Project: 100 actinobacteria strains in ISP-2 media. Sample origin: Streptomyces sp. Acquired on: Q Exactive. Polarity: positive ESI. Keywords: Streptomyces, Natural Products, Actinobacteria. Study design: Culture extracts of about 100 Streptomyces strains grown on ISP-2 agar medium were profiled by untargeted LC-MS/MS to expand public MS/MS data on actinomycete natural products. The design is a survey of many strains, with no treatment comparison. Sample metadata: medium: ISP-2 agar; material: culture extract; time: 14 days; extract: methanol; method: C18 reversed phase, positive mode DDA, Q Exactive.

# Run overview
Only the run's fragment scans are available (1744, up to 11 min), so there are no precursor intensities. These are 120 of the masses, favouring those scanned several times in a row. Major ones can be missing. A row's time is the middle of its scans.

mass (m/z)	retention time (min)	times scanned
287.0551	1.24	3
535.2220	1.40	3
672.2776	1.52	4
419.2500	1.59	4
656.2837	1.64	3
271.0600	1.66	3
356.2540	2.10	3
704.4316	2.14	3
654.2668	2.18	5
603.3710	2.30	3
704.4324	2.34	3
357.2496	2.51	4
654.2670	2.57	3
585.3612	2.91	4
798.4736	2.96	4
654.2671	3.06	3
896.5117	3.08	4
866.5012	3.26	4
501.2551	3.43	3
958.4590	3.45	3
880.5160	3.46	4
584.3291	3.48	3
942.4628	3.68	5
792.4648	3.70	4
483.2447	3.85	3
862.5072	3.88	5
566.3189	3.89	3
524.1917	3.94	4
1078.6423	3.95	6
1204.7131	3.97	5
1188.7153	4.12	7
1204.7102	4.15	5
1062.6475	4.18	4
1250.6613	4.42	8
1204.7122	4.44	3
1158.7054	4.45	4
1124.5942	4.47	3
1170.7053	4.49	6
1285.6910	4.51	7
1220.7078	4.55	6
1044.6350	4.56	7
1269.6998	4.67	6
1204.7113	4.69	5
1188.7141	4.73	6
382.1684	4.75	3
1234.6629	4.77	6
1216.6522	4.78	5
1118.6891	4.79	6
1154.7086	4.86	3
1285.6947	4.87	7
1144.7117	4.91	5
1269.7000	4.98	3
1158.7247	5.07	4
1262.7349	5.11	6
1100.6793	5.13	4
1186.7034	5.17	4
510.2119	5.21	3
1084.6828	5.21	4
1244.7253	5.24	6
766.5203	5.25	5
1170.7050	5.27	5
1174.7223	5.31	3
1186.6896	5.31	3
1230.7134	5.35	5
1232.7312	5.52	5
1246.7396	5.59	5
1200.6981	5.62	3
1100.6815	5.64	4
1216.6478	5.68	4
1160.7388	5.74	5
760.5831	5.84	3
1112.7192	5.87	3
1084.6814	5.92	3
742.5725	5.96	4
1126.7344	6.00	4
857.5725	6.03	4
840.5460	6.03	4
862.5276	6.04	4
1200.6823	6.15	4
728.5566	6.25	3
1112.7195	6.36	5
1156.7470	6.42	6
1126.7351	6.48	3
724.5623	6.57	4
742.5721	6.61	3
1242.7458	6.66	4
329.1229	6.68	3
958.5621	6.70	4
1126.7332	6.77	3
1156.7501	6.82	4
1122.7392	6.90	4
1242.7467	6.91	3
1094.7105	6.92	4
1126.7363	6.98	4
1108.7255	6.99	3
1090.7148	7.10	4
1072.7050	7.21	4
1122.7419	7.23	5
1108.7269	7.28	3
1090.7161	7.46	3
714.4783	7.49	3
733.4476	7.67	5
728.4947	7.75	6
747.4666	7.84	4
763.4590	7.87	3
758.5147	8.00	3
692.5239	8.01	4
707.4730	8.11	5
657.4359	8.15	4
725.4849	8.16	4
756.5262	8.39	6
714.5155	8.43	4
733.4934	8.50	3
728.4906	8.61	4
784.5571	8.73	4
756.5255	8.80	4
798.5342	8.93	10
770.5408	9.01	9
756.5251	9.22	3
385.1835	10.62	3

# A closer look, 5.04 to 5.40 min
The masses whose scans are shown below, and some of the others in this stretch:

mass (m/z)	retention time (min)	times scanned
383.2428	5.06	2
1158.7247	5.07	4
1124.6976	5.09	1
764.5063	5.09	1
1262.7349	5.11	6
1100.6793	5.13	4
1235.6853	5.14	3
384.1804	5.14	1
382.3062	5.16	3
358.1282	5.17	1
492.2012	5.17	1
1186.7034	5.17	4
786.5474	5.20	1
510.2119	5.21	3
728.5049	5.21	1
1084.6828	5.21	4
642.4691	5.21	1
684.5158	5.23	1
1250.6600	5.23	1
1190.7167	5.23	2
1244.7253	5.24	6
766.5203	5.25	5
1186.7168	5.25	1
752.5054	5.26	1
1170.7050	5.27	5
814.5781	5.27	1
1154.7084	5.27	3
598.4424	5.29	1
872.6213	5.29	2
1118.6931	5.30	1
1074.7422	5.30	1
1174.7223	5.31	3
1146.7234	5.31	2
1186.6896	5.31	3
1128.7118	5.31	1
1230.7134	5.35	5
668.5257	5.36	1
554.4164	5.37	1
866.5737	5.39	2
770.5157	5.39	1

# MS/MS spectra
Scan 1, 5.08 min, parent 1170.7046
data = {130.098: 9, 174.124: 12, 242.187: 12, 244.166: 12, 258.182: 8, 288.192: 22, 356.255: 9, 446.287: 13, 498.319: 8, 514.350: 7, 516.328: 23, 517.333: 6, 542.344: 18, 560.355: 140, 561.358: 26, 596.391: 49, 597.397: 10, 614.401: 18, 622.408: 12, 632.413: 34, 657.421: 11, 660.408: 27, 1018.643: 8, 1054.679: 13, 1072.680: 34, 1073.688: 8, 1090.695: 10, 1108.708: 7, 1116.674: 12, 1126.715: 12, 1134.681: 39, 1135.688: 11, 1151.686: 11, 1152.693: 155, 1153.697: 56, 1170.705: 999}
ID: Precursor loses H2O to 1152.693, 2 H2O to 1134.681. Fragments with one fitting formula: 130.098 C5H12N3O+. No formula scored well. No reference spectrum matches.

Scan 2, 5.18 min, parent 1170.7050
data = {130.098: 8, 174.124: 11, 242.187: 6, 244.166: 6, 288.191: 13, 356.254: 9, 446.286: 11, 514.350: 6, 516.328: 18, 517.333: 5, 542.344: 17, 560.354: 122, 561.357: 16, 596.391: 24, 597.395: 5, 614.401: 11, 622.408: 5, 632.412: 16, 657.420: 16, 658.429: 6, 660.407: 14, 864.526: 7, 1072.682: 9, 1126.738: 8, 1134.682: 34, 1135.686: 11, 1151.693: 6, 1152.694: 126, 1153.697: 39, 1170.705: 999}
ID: Precursor loses H2O to 1152.694, 2 H2O to 1134.682. Fragments with one fitting formula: 174.124 C7H16N3O2+, 130.098 C5H12N3O+. No formula scored well. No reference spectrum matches.

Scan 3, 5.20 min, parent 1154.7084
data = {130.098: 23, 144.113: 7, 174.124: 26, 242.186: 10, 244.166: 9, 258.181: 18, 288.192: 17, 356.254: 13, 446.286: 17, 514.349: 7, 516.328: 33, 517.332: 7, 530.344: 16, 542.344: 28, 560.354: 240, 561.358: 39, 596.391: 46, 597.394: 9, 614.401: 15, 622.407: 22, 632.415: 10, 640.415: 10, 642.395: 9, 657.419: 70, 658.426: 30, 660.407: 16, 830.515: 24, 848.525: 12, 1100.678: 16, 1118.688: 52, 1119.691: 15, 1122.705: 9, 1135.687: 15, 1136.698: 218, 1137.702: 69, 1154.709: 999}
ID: Ion C63H100N3O16+, likely [M+H]+ of C63H99N3O16; structure open. Confidence 0.73.
Assigned peaks:
  130.098: C5H12N3O+
  174.124: C7H16N3O2+
  242.186: C12H24N3O2+
  258.181: C12H24N3O3+
  288.192: C13H26N3O4+
  356.254: C18H34N3O4+
  446.286: C21H40N3O7+
  658.426: C33H60N3O10+
  660.407: C32H58N3O11+
  830.515: C45H72N3O11+
  848.525: C45H74N3O12+
  1100.678: C63H94N3O13+ loss of 3 H2O
  1118.688: C63H96N3O14+ loss of 2 H2O
  1136.698: C63H98N3O15+ loss of H2O
  1154.709: C63H100N3O16+ precursor

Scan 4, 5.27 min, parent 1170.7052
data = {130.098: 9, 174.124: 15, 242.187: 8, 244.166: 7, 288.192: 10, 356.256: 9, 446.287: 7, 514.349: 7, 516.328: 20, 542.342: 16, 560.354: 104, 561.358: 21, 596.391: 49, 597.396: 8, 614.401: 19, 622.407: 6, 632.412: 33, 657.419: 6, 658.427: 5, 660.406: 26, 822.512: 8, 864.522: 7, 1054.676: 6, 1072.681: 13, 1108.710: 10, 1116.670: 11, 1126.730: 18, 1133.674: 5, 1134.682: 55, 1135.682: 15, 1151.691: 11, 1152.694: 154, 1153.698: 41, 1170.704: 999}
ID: Precursor loses H2O to 1152.694, 2 H2O to 1134.682. Fragments with one fitting formula: 174.124 C7H16N3O2+, 130.098 C5H12N3O+. No formula scored well. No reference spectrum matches.

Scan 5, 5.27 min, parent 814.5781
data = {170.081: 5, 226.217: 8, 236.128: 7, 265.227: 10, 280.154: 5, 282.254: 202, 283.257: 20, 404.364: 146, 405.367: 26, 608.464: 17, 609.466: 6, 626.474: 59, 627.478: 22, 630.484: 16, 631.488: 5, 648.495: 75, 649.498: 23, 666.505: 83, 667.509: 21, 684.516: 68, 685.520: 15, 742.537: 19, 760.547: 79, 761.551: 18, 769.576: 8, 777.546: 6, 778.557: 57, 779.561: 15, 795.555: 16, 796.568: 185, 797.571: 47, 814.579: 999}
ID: Precursor loses H2O to 796.568, 2 H2O to 778.557, 3 H2O to 760.547. No formula scored well. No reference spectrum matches.

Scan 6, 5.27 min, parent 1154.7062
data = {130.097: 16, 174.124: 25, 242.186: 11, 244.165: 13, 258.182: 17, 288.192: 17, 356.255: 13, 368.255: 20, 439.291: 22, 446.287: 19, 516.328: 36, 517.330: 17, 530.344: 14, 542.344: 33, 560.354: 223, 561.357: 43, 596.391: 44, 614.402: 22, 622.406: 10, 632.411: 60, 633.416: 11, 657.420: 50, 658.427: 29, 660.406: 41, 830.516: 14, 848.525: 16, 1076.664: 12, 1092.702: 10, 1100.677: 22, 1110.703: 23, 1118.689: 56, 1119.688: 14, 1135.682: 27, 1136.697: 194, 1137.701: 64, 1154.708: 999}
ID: Ion C63H100N3O16+, likely [M+H]+ of C63H99N3O16; structure open.

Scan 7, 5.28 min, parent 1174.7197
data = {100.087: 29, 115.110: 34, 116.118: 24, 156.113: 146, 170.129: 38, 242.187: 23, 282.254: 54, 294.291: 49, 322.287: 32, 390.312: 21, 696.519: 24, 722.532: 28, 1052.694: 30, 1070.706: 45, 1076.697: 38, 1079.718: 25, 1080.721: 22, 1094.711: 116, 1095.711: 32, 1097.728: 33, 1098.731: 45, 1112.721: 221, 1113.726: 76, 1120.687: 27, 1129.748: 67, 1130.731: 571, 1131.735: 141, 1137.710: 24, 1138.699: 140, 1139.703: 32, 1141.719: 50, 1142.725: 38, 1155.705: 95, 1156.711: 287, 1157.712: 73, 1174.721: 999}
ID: Precursor loses H2O to 1156.711, 2 H2O to 1138.699, CO2 to 1130.731. Fragments with one fitting formula: 170.129 C8H16N3O+, 156.113 C7H14N3O+, 100.087 C4H10N3+. No formula scored well. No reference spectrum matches.

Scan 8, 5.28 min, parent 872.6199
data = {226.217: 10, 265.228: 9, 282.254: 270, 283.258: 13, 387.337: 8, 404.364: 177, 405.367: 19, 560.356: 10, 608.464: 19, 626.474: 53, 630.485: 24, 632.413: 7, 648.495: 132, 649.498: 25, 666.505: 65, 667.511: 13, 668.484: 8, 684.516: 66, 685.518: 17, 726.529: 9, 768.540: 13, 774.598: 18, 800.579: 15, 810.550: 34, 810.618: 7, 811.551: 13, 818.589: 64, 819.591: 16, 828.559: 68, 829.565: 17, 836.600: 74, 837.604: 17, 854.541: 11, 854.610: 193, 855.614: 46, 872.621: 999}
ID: Precursor loses H2O to 854.610, 2 H2O to 836.600, 3 H2O to 818.589. No formula scored well. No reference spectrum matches.

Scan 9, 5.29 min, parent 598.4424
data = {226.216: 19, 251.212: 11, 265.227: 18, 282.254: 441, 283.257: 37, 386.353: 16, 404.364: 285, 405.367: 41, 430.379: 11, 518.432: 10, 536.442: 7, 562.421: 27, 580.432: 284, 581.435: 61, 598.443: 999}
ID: Ion C32H60N3O7+, likely [M+H]+ of C32H59N3O7; structure open. Confidence 0.74.
Assigned peaks:
  226.216: C14H28NO+
  265.227: C16H29N2O+
  282.254: C16H32N3O+
  404.364: C25H46N3O+ loss of C7H14O6
  562.421: C32H56N3O5+ loss of 2 H2O
  580.432: C32H58N3O6+ loss of H2O
  598.443: C32H60N3O7+ precursor

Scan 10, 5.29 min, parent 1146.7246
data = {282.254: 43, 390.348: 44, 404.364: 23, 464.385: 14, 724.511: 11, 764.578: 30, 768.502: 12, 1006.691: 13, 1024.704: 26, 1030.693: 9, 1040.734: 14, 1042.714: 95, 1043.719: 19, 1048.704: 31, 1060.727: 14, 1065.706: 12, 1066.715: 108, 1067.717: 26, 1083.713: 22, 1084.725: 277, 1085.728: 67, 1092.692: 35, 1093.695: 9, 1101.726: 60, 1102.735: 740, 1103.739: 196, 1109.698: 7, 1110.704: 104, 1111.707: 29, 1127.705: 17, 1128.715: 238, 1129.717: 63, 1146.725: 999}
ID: Tentative composition C58H104N3O19+. This ion alone may not settle the call. Confidence 0.74.
Assigned peaks:
  282.254: C16H32N3O+
  390.348: C24H44N3O+
  1042.714: C55H100N3O15+ loss of C3H4O4
  1048.704: C57H98N3O14+
  1066.715: C57H100N3O15+ loss of CH4O4
  1084.725: C57H102N3O16+ loss of CH2O3
  1102.735: C57H104N3O17+ loss of CO2
  1110.704: C58H100N3O17+ loss of 2 H2O
  1128.715: C58H102N3O18+ loss of H2O
  1146.725: C58H104N3O19+ precursor

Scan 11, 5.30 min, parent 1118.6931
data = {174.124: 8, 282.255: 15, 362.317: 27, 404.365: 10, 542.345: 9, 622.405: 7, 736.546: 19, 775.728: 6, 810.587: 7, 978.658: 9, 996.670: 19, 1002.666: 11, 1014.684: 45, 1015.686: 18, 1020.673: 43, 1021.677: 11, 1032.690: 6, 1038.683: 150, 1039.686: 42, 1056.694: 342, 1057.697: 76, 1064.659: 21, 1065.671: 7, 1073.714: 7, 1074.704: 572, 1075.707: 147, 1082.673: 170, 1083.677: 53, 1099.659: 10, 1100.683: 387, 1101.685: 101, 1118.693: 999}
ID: Precursor loses H2O to 1100.683, 2 H2O to 1082.673, CO2 to 1074.704. No formula scored well. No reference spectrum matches.

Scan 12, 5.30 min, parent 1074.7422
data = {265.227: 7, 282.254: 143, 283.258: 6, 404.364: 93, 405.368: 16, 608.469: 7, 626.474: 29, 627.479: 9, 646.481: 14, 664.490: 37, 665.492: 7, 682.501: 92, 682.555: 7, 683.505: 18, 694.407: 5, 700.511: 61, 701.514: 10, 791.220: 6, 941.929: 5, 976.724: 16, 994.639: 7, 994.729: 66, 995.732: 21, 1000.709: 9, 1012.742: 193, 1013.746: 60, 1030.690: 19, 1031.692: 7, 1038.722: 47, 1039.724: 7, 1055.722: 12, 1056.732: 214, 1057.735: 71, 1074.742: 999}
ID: Precursor loses H2O to 1056.732, 2 H2O to 1038.722. No formula scored well. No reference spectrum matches.

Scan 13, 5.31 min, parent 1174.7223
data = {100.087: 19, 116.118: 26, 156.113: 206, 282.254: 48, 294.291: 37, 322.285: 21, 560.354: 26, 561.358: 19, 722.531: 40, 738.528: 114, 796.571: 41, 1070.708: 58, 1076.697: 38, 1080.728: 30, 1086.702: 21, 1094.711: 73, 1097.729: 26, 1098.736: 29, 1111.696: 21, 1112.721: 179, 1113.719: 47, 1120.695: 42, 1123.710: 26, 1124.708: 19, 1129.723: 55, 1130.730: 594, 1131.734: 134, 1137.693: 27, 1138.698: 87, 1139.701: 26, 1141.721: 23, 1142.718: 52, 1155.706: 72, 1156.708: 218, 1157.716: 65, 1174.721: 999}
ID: Precursor loses CO2 to 1130.730. Fragments with one fitting formula: 156.113 C7H14N3O+. No formula scored well. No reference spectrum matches.

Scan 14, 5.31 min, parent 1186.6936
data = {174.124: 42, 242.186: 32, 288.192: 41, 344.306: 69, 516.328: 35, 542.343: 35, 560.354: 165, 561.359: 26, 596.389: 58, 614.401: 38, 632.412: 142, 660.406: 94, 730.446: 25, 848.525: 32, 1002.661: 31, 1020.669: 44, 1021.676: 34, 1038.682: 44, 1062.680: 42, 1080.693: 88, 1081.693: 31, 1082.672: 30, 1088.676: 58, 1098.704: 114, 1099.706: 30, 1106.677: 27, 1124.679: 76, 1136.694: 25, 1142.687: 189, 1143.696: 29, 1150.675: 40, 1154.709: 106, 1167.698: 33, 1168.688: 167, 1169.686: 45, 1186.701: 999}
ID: Precursor loses 2 H2O to 1150.675. Fragments with one fitting formula: 174.124 C7H16N3O2+. No formula scored well. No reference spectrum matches.

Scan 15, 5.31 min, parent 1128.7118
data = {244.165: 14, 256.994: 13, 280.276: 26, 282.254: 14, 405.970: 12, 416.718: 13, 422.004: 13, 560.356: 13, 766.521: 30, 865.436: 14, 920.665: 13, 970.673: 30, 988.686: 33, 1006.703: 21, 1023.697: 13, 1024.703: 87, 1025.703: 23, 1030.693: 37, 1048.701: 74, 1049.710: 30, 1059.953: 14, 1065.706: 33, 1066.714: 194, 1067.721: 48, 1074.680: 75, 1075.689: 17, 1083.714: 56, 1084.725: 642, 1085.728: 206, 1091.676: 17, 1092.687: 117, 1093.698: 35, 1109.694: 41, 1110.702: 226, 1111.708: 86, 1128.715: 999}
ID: Ion C58H102N3O18+, likely [M+H]+ of C58H101N3O18; structure open. Confidence 0.81.
Assigned peaks:
  766.521: C41H72N3O10+
  970.673: C55H92N3O11+
  1024.703: C55H98N3O14+ loss of C3H4O4
  1030.693: C57H96N3O13+
  1066.714: C57H100N3O15+ loss of CH2O3
  1084.725: C57H102N3O16+ loss of CO2
  1110.702: C58H100N3O17+ loss of H2O
  1128.715: C58H102N3O18+ precursor

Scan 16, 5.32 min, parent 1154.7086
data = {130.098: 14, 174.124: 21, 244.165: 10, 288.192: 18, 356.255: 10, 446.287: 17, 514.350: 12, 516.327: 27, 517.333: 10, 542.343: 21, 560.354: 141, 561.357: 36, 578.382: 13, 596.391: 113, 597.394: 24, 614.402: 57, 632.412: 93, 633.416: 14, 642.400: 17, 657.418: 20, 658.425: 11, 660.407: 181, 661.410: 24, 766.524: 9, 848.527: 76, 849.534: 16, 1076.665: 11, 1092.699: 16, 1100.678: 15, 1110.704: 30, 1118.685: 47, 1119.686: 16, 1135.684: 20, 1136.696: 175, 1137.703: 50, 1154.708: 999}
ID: Tentative composition C63H100N3O16+.

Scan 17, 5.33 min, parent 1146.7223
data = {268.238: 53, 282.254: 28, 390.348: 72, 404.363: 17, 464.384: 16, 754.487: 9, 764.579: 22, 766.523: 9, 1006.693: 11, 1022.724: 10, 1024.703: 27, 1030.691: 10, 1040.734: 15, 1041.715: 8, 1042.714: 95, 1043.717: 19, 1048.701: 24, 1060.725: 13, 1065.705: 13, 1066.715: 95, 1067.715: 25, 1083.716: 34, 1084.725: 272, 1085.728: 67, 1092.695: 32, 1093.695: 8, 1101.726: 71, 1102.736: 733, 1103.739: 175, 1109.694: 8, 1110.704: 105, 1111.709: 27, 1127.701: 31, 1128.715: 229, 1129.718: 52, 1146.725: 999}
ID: Tentative composition C58H104N3O19+. This ion alone may not settle the call. Confidence 0.56.
Assigned peaks:
  268.238: C15H30N3O+
  390.348: C24H44N3O+
  1042.714: C55H100N3O15+ loss of C3H4O4
  1066.715: C57H100N3O15+ loss of CH4O4
  1084.725: C57H102N3O16+ loss of CH2O3
  1092.695: C58H98N3O16+ loss of 3 H2O
  1102.736: C57H104N3O17+ loss of CO2
  1110.704: C58H100N3O17+ loss of 2 H2O
  1128.715: C58H102N3O18+ loss of H2O
  1146.725: C58H104N3O19+ precursor

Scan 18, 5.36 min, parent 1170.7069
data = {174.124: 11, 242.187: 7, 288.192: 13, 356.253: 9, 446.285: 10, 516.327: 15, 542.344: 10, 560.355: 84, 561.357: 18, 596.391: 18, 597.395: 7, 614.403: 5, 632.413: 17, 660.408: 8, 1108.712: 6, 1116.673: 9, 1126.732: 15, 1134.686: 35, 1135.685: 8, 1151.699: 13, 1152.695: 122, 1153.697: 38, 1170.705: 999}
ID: Precursor loses H2O to 1152.695, 2 H2O to 1134.686. Fragments with one fitting formula: 174.124 C7H16N3O2+. No formula scored well. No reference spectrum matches.

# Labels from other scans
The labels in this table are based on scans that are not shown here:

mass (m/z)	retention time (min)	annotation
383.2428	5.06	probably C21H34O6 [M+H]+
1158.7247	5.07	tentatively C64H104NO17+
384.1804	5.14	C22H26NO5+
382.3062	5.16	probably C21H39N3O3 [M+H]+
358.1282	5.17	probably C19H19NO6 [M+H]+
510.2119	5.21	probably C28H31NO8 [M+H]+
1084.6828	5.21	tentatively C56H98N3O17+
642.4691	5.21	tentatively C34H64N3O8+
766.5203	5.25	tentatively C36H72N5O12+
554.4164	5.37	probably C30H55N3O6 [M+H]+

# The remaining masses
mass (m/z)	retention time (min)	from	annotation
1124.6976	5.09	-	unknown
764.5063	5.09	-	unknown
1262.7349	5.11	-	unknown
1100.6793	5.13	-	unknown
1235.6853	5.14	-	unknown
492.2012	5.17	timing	probably [M+H-H2O]+ of the molecule that gives 510.2119 (C28H31NO8)
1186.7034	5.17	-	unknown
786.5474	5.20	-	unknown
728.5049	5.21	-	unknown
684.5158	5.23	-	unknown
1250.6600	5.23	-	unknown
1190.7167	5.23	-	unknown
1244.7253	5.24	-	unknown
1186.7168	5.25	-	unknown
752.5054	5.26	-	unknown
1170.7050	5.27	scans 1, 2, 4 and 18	unknown
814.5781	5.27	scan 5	unknown
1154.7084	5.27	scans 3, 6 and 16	probably C63H99N3O16 [M+H]+
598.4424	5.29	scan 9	probably C32H59N3O7 [M+H]+
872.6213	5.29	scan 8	unknown
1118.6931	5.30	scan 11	unknown
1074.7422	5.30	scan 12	unknown
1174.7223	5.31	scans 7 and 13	unknown
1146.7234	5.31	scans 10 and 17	tentatively C58H104N3O19+
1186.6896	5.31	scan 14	unknown
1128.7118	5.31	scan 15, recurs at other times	probably C58H101N3O18 [M+H]+ (perhaps background, or a peak's tail)
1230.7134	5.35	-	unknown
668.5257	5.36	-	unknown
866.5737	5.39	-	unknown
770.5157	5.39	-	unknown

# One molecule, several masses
- At 5.21 min, 2 masses probably come from one molecule, C28H31NO8: 510.2119 [M+H]+ and 492.2012 [M+H-H2O]+.